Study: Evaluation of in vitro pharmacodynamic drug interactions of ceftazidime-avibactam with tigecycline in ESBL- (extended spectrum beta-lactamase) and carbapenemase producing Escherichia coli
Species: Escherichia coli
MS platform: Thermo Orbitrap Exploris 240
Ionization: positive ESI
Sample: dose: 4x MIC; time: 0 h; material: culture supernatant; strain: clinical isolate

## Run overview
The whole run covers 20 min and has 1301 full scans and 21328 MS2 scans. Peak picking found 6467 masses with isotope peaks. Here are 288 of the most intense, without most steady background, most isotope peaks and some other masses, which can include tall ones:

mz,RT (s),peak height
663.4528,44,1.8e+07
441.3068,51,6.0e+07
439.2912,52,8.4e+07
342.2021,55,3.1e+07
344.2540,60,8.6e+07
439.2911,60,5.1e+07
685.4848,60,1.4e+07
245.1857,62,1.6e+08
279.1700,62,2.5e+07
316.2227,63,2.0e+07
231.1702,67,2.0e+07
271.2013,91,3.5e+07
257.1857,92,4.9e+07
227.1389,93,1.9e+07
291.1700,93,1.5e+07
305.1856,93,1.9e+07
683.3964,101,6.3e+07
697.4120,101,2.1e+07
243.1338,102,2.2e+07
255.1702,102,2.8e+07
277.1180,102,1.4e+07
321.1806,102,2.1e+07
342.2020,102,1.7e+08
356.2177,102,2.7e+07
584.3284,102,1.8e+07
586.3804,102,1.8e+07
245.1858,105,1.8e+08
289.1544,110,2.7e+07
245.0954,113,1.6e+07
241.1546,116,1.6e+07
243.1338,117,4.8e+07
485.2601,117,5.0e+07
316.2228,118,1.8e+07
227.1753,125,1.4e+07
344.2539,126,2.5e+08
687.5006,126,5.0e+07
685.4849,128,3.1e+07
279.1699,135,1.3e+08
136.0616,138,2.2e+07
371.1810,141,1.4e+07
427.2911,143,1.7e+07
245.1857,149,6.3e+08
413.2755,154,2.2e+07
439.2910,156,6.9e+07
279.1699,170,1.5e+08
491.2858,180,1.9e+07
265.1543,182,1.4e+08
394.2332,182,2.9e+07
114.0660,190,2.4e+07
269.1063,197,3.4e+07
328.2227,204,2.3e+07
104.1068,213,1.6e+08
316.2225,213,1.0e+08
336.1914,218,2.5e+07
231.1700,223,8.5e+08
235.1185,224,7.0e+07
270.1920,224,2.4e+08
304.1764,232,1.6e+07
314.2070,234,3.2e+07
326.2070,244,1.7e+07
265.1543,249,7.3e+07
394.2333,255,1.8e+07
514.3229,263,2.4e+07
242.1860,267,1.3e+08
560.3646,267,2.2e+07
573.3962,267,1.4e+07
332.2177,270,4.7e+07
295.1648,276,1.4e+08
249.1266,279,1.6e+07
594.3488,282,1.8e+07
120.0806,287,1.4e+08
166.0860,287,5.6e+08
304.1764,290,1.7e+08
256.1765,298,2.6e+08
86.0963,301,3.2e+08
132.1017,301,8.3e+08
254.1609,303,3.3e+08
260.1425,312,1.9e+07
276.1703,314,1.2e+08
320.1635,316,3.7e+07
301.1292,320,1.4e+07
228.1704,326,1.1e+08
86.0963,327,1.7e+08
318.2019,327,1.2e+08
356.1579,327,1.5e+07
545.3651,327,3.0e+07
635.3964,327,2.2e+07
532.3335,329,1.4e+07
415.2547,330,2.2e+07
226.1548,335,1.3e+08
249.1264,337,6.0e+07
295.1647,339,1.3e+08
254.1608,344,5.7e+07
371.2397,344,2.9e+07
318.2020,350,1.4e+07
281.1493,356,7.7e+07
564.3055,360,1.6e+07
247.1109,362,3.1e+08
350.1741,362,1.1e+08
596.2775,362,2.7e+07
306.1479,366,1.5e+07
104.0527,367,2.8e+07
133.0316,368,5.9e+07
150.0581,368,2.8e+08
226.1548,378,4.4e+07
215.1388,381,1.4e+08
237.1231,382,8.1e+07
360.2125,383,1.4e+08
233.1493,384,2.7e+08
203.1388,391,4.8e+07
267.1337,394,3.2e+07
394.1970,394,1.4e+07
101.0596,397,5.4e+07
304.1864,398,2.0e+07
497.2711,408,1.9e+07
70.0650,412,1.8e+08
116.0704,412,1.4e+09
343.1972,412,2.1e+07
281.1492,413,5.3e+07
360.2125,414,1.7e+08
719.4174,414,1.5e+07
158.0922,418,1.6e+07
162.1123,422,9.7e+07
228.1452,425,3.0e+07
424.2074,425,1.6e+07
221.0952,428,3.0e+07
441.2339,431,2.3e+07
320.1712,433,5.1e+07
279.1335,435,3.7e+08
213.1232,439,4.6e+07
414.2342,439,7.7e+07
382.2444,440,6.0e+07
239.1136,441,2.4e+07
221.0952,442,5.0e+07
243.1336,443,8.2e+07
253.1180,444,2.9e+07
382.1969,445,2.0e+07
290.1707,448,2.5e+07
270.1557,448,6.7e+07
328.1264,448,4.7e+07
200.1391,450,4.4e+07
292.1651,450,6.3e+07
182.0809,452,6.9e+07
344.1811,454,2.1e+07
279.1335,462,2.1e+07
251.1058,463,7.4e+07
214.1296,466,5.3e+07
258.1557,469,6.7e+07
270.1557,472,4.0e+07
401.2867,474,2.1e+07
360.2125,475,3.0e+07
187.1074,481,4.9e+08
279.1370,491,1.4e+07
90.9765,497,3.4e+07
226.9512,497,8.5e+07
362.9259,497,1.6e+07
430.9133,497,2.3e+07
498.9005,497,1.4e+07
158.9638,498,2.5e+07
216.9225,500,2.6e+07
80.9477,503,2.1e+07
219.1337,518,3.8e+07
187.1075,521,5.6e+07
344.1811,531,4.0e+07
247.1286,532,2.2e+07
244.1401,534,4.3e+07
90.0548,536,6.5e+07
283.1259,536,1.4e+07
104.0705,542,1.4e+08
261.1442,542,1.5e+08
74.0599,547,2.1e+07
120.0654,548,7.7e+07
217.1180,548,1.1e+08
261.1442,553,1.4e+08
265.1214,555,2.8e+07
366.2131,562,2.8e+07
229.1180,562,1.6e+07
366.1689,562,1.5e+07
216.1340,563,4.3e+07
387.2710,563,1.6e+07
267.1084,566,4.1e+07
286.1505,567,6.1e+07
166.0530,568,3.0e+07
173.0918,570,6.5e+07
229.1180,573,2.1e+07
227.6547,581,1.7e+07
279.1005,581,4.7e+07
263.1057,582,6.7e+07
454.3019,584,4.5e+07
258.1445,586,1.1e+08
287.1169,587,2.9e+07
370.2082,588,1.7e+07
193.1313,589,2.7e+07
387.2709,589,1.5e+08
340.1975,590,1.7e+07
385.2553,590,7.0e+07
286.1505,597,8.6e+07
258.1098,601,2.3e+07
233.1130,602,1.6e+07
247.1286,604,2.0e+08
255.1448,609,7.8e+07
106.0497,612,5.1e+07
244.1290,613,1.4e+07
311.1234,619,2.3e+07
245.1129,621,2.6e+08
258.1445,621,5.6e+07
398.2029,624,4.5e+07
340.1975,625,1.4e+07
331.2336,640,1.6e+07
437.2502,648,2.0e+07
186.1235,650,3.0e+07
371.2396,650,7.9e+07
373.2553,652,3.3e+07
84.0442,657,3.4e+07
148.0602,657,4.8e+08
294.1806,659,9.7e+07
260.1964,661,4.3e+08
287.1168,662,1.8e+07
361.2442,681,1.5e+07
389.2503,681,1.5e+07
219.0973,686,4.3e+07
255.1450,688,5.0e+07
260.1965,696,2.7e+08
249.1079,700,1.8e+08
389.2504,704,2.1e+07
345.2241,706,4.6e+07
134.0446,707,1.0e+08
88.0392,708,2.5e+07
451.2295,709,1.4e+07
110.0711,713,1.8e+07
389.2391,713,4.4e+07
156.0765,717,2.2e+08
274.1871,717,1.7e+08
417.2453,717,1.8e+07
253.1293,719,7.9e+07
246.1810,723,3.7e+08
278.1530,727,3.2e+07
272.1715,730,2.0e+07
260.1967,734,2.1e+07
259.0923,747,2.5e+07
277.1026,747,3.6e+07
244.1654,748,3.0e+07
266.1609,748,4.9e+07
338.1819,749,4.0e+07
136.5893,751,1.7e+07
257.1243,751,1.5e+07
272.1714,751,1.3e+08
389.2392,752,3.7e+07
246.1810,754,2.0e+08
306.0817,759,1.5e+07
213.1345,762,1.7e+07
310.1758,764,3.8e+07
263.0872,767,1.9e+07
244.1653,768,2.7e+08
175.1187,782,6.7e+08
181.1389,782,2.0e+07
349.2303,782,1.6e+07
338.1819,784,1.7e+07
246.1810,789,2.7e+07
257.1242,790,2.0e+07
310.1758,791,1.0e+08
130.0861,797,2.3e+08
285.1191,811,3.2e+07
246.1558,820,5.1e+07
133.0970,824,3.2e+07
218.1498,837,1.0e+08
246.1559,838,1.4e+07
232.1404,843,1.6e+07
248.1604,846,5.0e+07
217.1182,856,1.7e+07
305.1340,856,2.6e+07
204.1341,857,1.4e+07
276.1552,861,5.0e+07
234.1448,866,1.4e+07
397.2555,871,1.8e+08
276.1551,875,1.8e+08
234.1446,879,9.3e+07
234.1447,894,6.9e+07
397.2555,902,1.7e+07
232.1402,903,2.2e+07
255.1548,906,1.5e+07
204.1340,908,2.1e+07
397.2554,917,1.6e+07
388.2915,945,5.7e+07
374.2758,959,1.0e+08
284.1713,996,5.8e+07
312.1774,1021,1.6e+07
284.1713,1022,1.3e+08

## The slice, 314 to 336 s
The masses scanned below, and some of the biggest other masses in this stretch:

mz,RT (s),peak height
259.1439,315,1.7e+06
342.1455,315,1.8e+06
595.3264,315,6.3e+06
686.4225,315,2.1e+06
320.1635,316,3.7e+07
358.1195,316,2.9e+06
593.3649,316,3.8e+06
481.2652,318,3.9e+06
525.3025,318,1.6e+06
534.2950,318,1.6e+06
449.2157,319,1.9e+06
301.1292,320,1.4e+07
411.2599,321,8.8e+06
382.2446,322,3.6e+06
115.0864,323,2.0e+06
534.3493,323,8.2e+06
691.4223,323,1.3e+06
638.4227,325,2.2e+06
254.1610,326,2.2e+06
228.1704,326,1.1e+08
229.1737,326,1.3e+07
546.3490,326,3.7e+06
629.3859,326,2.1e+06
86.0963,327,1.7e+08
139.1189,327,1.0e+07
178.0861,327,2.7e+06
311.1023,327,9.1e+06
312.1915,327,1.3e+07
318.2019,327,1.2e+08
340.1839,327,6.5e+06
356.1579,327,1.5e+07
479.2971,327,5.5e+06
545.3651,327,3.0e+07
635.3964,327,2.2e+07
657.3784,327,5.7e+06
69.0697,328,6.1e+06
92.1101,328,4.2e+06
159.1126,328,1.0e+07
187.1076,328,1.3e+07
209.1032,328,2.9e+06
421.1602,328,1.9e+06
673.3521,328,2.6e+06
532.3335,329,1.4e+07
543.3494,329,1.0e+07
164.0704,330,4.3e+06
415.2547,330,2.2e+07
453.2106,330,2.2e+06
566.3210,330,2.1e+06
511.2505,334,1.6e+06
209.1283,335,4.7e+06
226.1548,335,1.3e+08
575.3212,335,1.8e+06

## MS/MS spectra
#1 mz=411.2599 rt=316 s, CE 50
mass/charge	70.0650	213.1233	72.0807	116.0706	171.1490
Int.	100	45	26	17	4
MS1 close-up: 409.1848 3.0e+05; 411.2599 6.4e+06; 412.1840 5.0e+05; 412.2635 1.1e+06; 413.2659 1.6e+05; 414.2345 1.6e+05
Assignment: Tentatively CC(C)C(N)C(=O)NC(C(=O)N1CCCC1C(=O)N1CCCC1C(=O)O)C(C)C or a related isomer (C20H34N4O5, [M+H]+). Confidence 0.56. Class: Polypeptides.
Peaks: 70.0650 = C4H8N+; 72.0807 = C4H10N+; 116.0706 = C5H10NO2+; 213.1233 = C10H17N2O3+

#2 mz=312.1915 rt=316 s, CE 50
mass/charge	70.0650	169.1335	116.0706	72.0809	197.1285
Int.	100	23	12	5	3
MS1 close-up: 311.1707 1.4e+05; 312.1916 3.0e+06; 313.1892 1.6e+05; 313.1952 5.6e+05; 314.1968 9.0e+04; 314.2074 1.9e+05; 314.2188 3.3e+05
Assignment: Tentatively Pro-Val-Pro, CC(C)C(NC(=O)C1CCCN1)C(=O)N1CCCC1C(=O)O or a related isomer (C15H25N3O4, [M+H]+). Confidence 0.64. Class: Carboxylic acids and derivatives.
Peaks: 70.0650 = C4H8N+; 72.0809 = C4H10N+; 116.0706 = C5H10NO2+; 169.1335 = C9H17N2O+

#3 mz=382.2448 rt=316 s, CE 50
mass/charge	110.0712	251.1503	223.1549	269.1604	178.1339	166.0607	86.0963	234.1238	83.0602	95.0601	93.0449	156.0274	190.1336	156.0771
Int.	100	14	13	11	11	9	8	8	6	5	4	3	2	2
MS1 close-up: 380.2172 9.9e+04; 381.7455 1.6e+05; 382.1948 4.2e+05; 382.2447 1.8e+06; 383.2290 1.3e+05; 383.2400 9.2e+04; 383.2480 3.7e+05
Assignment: Likely formula C18H31N5O4 ([M+H]+, ion C18H32N5O4+). Confidence 1.00. Class: Polypeptides.
Candidates for C18H31N5O4 [M+H]+, with the chance of each: CC(C)CC(N)C(=O)NC(Cc1cnc[nH]1)C(=O)NC(CC(C)C)C(=O)O, p=15%; CCC(C)C(NC(=O)C(Cc1cnc[nH]1)NC(=O)C(N)CC(C)C)C(=O)O, p=9%; CCC(C)C(N)C(=O)NC(Cc1cnc[nH]1)C(=O)NC(CC(C)C)C(=O)O, p=5%; CCC(C)C(N)C(=O)NC(Cc1cnc[nH]1)C(=O)NC(C(=O)O)C(C)CC, p=4%; other, p=67%
Peaks: 83.0602 = C4H7N2+; 86.0963 = C5H12N+; 93.0449 = C5H5N2+; 95.0601 = C5H7N2+; 110.0712 = C5H8N3+; 166.0607 = C7H8N3O2+; 178.1339 = C10H16N3+; 223.1549 = C11H19N4O+; 234.1238 = C12H16N3O2+; 251.1503 = C12H19N4O2+; 269.1604 = C12H21N4O3+

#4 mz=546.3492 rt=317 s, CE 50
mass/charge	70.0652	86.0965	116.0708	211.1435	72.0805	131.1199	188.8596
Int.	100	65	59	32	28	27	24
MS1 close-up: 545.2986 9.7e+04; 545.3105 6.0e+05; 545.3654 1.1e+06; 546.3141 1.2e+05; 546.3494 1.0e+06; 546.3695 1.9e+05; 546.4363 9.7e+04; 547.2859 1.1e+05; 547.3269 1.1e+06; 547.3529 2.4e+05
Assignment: Small ions: 116.0708 C5H10NO2+, 86.0965 C5H12N+, 72.0805 C4H10N+, 70.0652 C4H8N+. Commonly read as 86.0965 (leucine or isoleucine immonium), 70.0652 (proline immonium), though other structures fit.

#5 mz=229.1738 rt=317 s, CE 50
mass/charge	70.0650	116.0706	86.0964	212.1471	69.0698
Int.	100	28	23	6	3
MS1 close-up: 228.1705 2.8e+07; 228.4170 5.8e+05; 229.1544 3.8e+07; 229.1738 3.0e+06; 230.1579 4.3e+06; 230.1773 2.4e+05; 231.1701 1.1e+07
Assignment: The ion is C11H22N3O2+. What was isolated is the M+1 isotope of that ion. Confidence 0.95. The spectrum may be mixed.

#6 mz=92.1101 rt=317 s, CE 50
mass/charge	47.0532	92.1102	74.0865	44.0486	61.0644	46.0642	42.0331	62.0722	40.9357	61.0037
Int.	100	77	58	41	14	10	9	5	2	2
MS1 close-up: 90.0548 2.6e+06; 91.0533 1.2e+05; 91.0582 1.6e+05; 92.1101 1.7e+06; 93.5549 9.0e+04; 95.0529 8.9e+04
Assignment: Neutral losses: C2H7N to 47.0532.

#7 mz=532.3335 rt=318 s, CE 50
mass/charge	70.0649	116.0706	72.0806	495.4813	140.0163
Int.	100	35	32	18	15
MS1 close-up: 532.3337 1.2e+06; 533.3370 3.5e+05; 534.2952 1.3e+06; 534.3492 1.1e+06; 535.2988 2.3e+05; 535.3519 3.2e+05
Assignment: Small ions: 116.0706 C5H10NO2+, 72.0806 C4H10N+, 70.0649 C4H8N+. Commonly read as 70.0649 (proline immonium), though other structures fit.

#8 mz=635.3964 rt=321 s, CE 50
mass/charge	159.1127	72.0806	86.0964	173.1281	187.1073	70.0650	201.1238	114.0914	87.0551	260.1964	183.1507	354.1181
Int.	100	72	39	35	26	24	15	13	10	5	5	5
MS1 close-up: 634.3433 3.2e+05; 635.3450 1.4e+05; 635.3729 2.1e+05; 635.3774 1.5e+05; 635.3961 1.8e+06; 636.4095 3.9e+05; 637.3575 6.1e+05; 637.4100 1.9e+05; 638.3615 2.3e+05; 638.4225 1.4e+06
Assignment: Likely formula C14H27N3O5 ([2M+H]+, ion C28H55N6O10+). This ion alone may not settle the call. Confidence 0.90.
Peaks: 70.0650 = C4H8N+; 72.0806 = C4H10N+; 86.0964 = C5H12N+; 87.0551 = C3H7N2O+; 114.0914 = C6H12NO+; 159.1127 = C7H15N2O2+; 173.1281 = C8H17N2O2+; 187.1073 = C8H15N2O3+; 201.1238 = C9H17N2O3+; 260.1964 = C12H26N3O3+

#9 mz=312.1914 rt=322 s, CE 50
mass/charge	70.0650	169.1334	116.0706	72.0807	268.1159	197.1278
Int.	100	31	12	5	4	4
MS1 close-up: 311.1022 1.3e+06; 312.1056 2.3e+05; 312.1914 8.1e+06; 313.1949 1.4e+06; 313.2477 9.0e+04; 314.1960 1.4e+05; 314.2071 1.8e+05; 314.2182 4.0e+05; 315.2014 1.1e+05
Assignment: Tentatively Pro-Val-Pro, CC(C)C(NC(=O)C1CCCN1)C(=O)N1CCCC1C(=O)O or a related isomer (C15H25N3O4, [M+H]+). Confidence 0.64.
Peaks: 70.0650 = C4H8N+; 72.0807 = C4H10N+; 116.0706 = C5H10NO2+; 169.1334 = C9H17N2O+; 197.1278 = C10H17N2O2+

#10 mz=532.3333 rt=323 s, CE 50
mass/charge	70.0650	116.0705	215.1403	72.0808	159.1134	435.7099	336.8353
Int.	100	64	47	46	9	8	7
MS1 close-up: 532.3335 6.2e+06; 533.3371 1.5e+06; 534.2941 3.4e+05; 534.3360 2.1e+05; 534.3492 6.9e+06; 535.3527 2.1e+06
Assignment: Small ions: 116.0705 C5H10NO2+, 72.0808 C4H10N+, 70.0650 C4H8N+. Commonly read as 70.0650 (proline immonium), though other structures fit.

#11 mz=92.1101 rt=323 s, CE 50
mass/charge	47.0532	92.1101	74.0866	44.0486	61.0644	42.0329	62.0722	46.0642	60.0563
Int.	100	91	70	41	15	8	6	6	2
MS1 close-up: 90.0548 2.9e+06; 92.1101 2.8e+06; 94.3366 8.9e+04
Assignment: Neutral losses: C2H7N to 47.0532.

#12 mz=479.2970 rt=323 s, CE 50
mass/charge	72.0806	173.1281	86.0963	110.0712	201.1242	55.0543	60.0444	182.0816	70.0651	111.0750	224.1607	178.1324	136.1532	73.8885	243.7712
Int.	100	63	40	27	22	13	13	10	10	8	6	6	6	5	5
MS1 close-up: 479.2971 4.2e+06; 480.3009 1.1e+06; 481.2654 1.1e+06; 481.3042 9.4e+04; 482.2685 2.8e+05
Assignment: The ion is C23H39N6O5+. This scan alone may not settle the call. Confidence 0.98.
Peaks: 55.0543 = C4H7+; 60.0444 = C2H6NO+; 70.0651 = C4H8N+; 72.0806 = C4H10N+; 86.0963 = C5H12N+; 110.0712 = C5H8N3+; 173.1281 = C8H17N2O2+; 182.0816 = C9H12NO3+; 201.1242 = C9H17N2O3+; 224.1607 = C8H22N3O4+

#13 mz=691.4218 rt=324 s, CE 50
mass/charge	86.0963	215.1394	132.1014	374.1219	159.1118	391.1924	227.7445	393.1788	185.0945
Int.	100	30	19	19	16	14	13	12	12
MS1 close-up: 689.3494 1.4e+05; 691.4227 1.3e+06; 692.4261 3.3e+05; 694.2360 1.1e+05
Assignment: Small ions: 132.1014 C6H14NO2+, 86.0963 C5H12N+. Commonly read as 86.0963 (leucine or isoleucine immonium), though other structures fit.

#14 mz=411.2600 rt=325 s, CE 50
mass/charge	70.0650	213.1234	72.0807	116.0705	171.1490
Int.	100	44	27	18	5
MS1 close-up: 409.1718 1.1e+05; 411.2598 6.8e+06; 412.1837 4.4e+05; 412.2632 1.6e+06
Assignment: Tentatively CC(C)C(N)C(=O)NC(C(=O)N1CCCC1C(=O)N1CCCC1C(=O)O)C(C)C or a related isomer (C20H34N4O5, [M+H]+). Confidence 0.56. Class: Polypeptides.
Peaks: 70.0650 = C4H8N+; 72.0807 = C4H10N+; 116.0705 = C5H10NO2+; 171.1490 = C9H19N2O+; 213.1234 = C10H17N2O3+

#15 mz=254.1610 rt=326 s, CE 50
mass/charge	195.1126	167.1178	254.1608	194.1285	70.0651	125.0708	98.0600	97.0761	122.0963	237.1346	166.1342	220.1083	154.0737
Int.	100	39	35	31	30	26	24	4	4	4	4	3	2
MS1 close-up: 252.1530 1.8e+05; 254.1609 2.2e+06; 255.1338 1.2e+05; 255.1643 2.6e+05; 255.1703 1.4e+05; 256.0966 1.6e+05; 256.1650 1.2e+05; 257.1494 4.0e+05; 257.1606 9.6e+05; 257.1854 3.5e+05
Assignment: Tentatively Verpacamide A, NC(N)=NCCCC1NC(=O)C2CCCN2C1=O or a related isomer (C11H19N5O2, [M+H]+). Confidence 0.59. Class: Carboxylic acids and derivatives.
Peaks: 70.0651 = C4H8N+; 97.0761 = C5H9N2+; 98.0600 = C5H8NO+; 122.0963 = C8H12N+; 125.0708 = C6H9N2O+; 167.1178 = C9H15N2O+; 194.1285 = C10H16N3O+; 195.1126 = C10H15N2O2+; 237.1346 = C11H17N4O2+; 254.1608 = precursor

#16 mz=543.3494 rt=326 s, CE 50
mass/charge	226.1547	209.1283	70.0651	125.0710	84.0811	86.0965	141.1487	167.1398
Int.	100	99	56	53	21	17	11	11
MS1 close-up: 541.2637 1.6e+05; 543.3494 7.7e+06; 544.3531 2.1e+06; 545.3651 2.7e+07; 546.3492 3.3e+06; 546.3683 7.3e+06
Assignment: Small ions: 125.0710 C6H9N2O+, 86.0965 C5H12N+, 84.0811 C5H10N+, 70.0651 C4H8N+. Commonly read as 86.0965 (leucine or isoleucine immonium), 84.0811 (lysine or pipecolate immonium), 70.0651 (proline immonium), though other structures fit. Tentative formulas, best first: C25H47N6O7+, score 0.16.

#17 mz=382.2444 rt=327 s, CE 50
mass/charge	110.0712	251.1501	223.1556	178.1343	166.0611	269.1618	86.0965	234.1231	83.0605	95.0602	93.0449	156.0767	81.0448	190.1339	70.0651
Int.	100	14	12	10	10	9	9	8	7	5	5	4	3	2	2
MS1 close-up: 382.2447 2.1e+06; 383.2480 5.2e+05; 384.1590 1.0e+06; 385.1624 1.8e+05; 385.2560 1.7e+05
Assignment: Likely formula C18H31N5O4 ([M+H]+, ion C18H32N5O4+). Confidence 1.00. Class: Polypeptides.
Candidates for C18H31N5O4 [M+H]+, with the chance of each: CC(C)CC(N)C(=O)NC(Cc1cnc[nH]1)C(=O)NC(CC(C)C)C(=O)O, p=15%; CCC(C)C(NC(=O)C(Cc1cnc[nH]1)NC(=O)C(N)CC(C)C)C(=O)O, p=9%; CCC(C)C(N)C(=O)NC(Cc1cnc[nH]1)C(=O)NC(CC(C)C)C(=O)O, p=5%; CCC(C)C(N)C(=O)NC(Cc1cnc[nH]1)C(=O)NC(C(=O)O)C(C)CC, p=4%; other, p=67%
Peaks: 83.0605 = C4H7N2+; 86.0965 = C5H12N+; 93.0449 = C5H5N2+; 95.0602 = C5H7N2+; 110.0712 = C5H8N3+; 166.0611 = C7H8N3O2+; 178.1343 = C10H16N3+; 223.1556 = C11H19N4O+; 234.1231 = C12H16N3O2+; 251.1501 = C12H19N4O2+

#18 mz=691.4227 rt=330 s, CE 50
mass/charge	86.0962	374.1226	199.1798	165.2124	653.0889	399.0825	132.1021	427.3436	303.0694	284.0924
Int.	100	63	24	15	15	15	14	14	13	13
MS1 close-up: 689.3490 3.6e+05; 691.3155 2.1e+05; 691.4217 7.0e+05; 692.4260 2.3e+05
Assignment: Small ions: 132.1021 C6H14NO2+, 86.0962 C5H12N+. Commonly read as 86.0962 (leucine or isoleucine immonium), though other structures fit.

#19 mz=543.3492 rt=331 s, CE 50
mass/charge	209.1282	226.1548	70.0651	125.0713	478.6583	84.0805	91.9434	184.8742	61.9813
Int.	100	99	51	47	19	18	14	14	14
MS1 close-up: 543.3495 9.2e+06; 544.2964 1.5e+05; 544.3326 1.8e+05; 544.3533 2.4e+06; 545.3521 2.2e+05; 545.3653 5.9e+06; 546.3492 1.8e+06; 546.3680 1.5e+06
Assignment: Small ions: 125.0713 C6H9N2O+, 84.0805 C5H10N+, 70.0651 C4H8N+. Commonly read as 84.0805 (lysine or pipecolate immonium), 70.0651 (proline immonium), though other structures fit. Tentative formulas, best first: C25H47N6O7+, score 0.11.

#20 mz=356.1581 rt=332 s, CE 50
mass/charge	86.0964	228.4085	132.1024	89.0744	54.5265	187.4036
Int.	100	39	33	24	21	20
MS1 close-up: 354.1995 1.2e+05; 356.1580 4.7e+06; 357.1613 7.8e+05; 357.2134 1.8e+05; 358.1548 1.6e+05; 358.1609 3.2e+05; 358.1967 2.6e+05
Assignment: Comes out with scan 8, and the two masses fit one molecule, C14H27N3O5, as [2M+H]+ there and [M+K]+ here. That would make the ion C14H27KN3O5+.
Peaks: 86.0964 = C5H12N+; 132.1024 = C6H14NO2+

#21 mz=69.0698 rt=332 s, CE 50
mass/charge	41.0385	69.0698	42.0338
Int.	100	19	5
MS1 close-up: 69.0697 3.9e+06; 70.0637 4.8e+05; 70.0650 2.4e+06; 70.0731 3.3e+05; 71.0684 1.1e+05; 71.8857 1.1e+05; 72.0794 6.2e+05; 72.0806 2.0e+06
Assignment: Tentative composition C5H9+. Confidence 0.88.
Candidates for C5H10O [M+H-H2O]+, with the chance of each: 2-methyl-3-buten-2-ol, C=CC(C)(C)O, p=11%; PRENOL, CC(C)=CCO, p=4%; other, p=85%
Peaks: 41.0385 = C3H5+; 69.0698 = precursor

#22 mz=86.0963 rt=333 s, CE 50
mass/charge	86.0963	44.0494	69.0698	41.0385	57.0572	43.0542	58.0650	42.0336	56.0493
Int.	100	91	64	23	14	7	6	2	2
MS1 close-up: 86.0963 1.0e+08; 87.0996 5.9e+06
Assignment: The ion is C5H12N+. May be an in-source fragment. Confidence 1.00.
Peaks: 41.0385 = C3H5+; 43.0542 = C3H7+; 44.0494 = C2H6N+; 58.0650 = C3H8N+; 69.0698 = C5H9+; 86.0963 = precursor

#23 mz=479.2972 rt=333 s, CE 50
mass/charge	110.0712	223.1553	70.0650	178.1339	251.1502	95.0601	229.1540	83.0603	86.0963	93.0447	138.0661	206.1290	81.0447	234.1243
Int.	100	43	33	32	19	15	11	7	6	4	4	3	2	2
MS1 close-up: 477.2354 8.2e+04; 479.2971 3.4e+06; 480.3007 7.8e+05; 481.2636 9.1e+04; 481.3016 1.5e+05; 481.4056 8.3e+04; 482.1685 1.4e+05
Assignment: The ion is C23H39N6O5+. Confidence 1.00.
Peaks: 70.0650 = C4H8N+; 83.0603 = C4H7N2+; 86.0963 = C5H12N+; 95.0601 = C5H7N2+; 110.0712 = C5H8N3+; 178.1339 = C10H16N3+; 223.1553 = C11H19N4O+; 229.1540 = C11H21N2O3+; 251.1502 = C12H19N4O2+

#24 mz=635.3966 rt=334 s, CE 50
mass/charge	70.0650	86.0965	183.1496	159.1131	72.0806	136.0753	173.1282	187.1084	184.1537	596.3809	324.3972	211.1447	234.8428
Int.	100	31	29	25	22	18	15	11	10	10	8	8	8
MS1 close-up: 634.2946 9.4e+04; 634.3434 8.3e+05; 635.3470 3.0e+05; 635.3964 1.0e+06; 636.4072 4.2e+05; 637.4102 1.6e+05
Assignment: The ion is C28H55N6O10+. This ion alone may not settle the call. Confidence 0.96.
Peaks: 70.0650 = C4H8N+; 72.0806 = C4H10N+; 86.0965 = C5H12N+; 136.0753 = C8H10NO+; 159.1131 = C7H15N2O2+; 173.1282 = C8H17N2O2+; 183.1496 = C10H19N2O+; 187.1084 = C8H15N2O3+; 211.1447 = C11H19N2O2+

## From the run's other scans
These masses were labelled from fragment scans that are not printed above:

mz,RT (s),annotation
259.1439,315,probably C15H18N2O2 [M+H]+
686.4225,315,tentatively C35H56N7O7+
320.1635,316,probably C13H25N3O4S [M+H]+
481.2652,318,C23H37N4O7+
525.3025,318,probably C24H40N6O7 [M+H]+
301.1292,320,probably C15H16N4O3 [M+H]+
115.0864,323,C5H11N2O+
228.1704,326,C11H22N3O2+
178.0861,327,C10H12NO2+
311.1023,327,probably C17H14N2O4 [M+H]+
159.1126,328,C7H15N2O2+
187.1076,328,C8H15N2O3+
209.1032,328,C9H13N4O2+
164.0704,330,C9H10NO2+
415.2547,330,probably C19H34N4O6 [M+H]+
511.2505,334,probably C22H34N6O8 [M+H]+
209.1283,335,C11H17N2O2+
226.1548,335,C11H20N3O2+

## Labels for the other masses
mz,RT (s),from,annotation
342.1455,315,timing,probably [M+Na]+ of the molecule that gives 320.1635 (C13H25N3O4S)
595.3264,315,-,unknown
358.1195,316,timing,probably [M+K]+ of the molecule that gives 320.1635 (C13H25N3O4S)
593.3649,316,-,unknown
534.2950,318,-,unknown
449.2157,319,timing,probably [M+K]+ of the molecule that gives 411.2599 (C20H34N4O5)
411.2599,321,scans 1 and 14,"tentatively CC(C)C(N)C(=O)NC(C(=O)N1CCCC1C(=O)N1CCCC1C(=O)O)C(C)C or an isomer, C20H34N4O5 [M+H]+"
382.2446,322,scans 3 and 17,probably C18H31N5O4 [M+H]+
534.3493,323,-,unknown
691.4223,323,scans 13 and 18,unknown
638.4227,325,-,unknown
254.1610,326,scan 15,"tentatively Verpacamide A or an isomer, C11H19N5O2 [M+H]+"
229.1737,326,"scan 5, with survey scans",probably an isotope peak of 228.1704
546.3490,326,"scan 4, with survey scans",probably an isotope peak of 543.3494
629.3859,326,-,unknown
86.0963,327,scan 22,C5H12N+
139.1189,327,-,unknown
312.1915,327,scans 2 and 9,"tentatively Pro-Val-Pro or an isomer, C15H25N3O4 [M+H]+"
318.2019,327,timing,probably [M+H]+ of the molecule that gives 356.1579 (C14H27N3O5)
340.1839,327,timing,probably [M+Na]+ of the molecule that gives 356.1579 (C14H27N3O5)
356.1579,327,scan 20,probably C14H27N3O5 [M+K]+
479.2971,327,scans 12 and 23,probably C23H39N6O5+
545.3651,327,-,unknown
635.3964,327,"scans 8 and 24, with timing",probably [2M+H]+ of the molecule that gives 356.1579 (C14H27N3O5)
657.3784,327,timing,probably [2M+Na]+ of the molecule that gives 356.1579 (C14H27N3O5)
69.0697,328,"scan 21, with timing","C5H9+, probably an in-source fragment of the molecule that gives 86.0963 (C5H12N+)"
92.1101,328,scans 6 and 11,unknown
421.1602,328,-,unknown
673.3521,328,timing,probably [2M+K]+ of the molecule that gives 356.1579 (C14H27N3O5)
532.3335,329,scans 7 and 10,unknown
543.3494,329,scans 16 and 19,unknown
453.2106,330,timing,probably [M+K]+ of the molecule that gives 415.2547 (C19H34N4O6)
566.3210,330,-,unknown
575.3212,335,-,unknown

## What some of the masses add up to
- At 316 s, 3 masses probably come from one molecule, C13H25N3O4S: 320.1635 [M+H]+, 342.1455 [M+Na]+ and 358.1195 [M+K]+.
- At 321 s, 2 masses probably come from one molecule, tentatively CC(C)C(N)C(=O)NC(C(=O)N1CCCC1C(=O)N1CCCC1C(=O)O)C(C)C or an isomer (C20H34N4O5): 411.2599 [M+H]+ and 449.2157 [M+K]+.
- At 327 s, 6 masses probably come from one molecule, C14H27N3O5: 356.1579 [M+K]+, 318.2019 [M+H]+, 340.1839 [M+Na]+, 635.3964 [2M+H]+, 657.3784 [2M+Na]+ and 673.3521 [2M+K]+.
- At 330 s, 2 masses probably come from one molecule, C19H34N4O6: 415.2547 [M+H]+ and 453.2106 [M+K]+.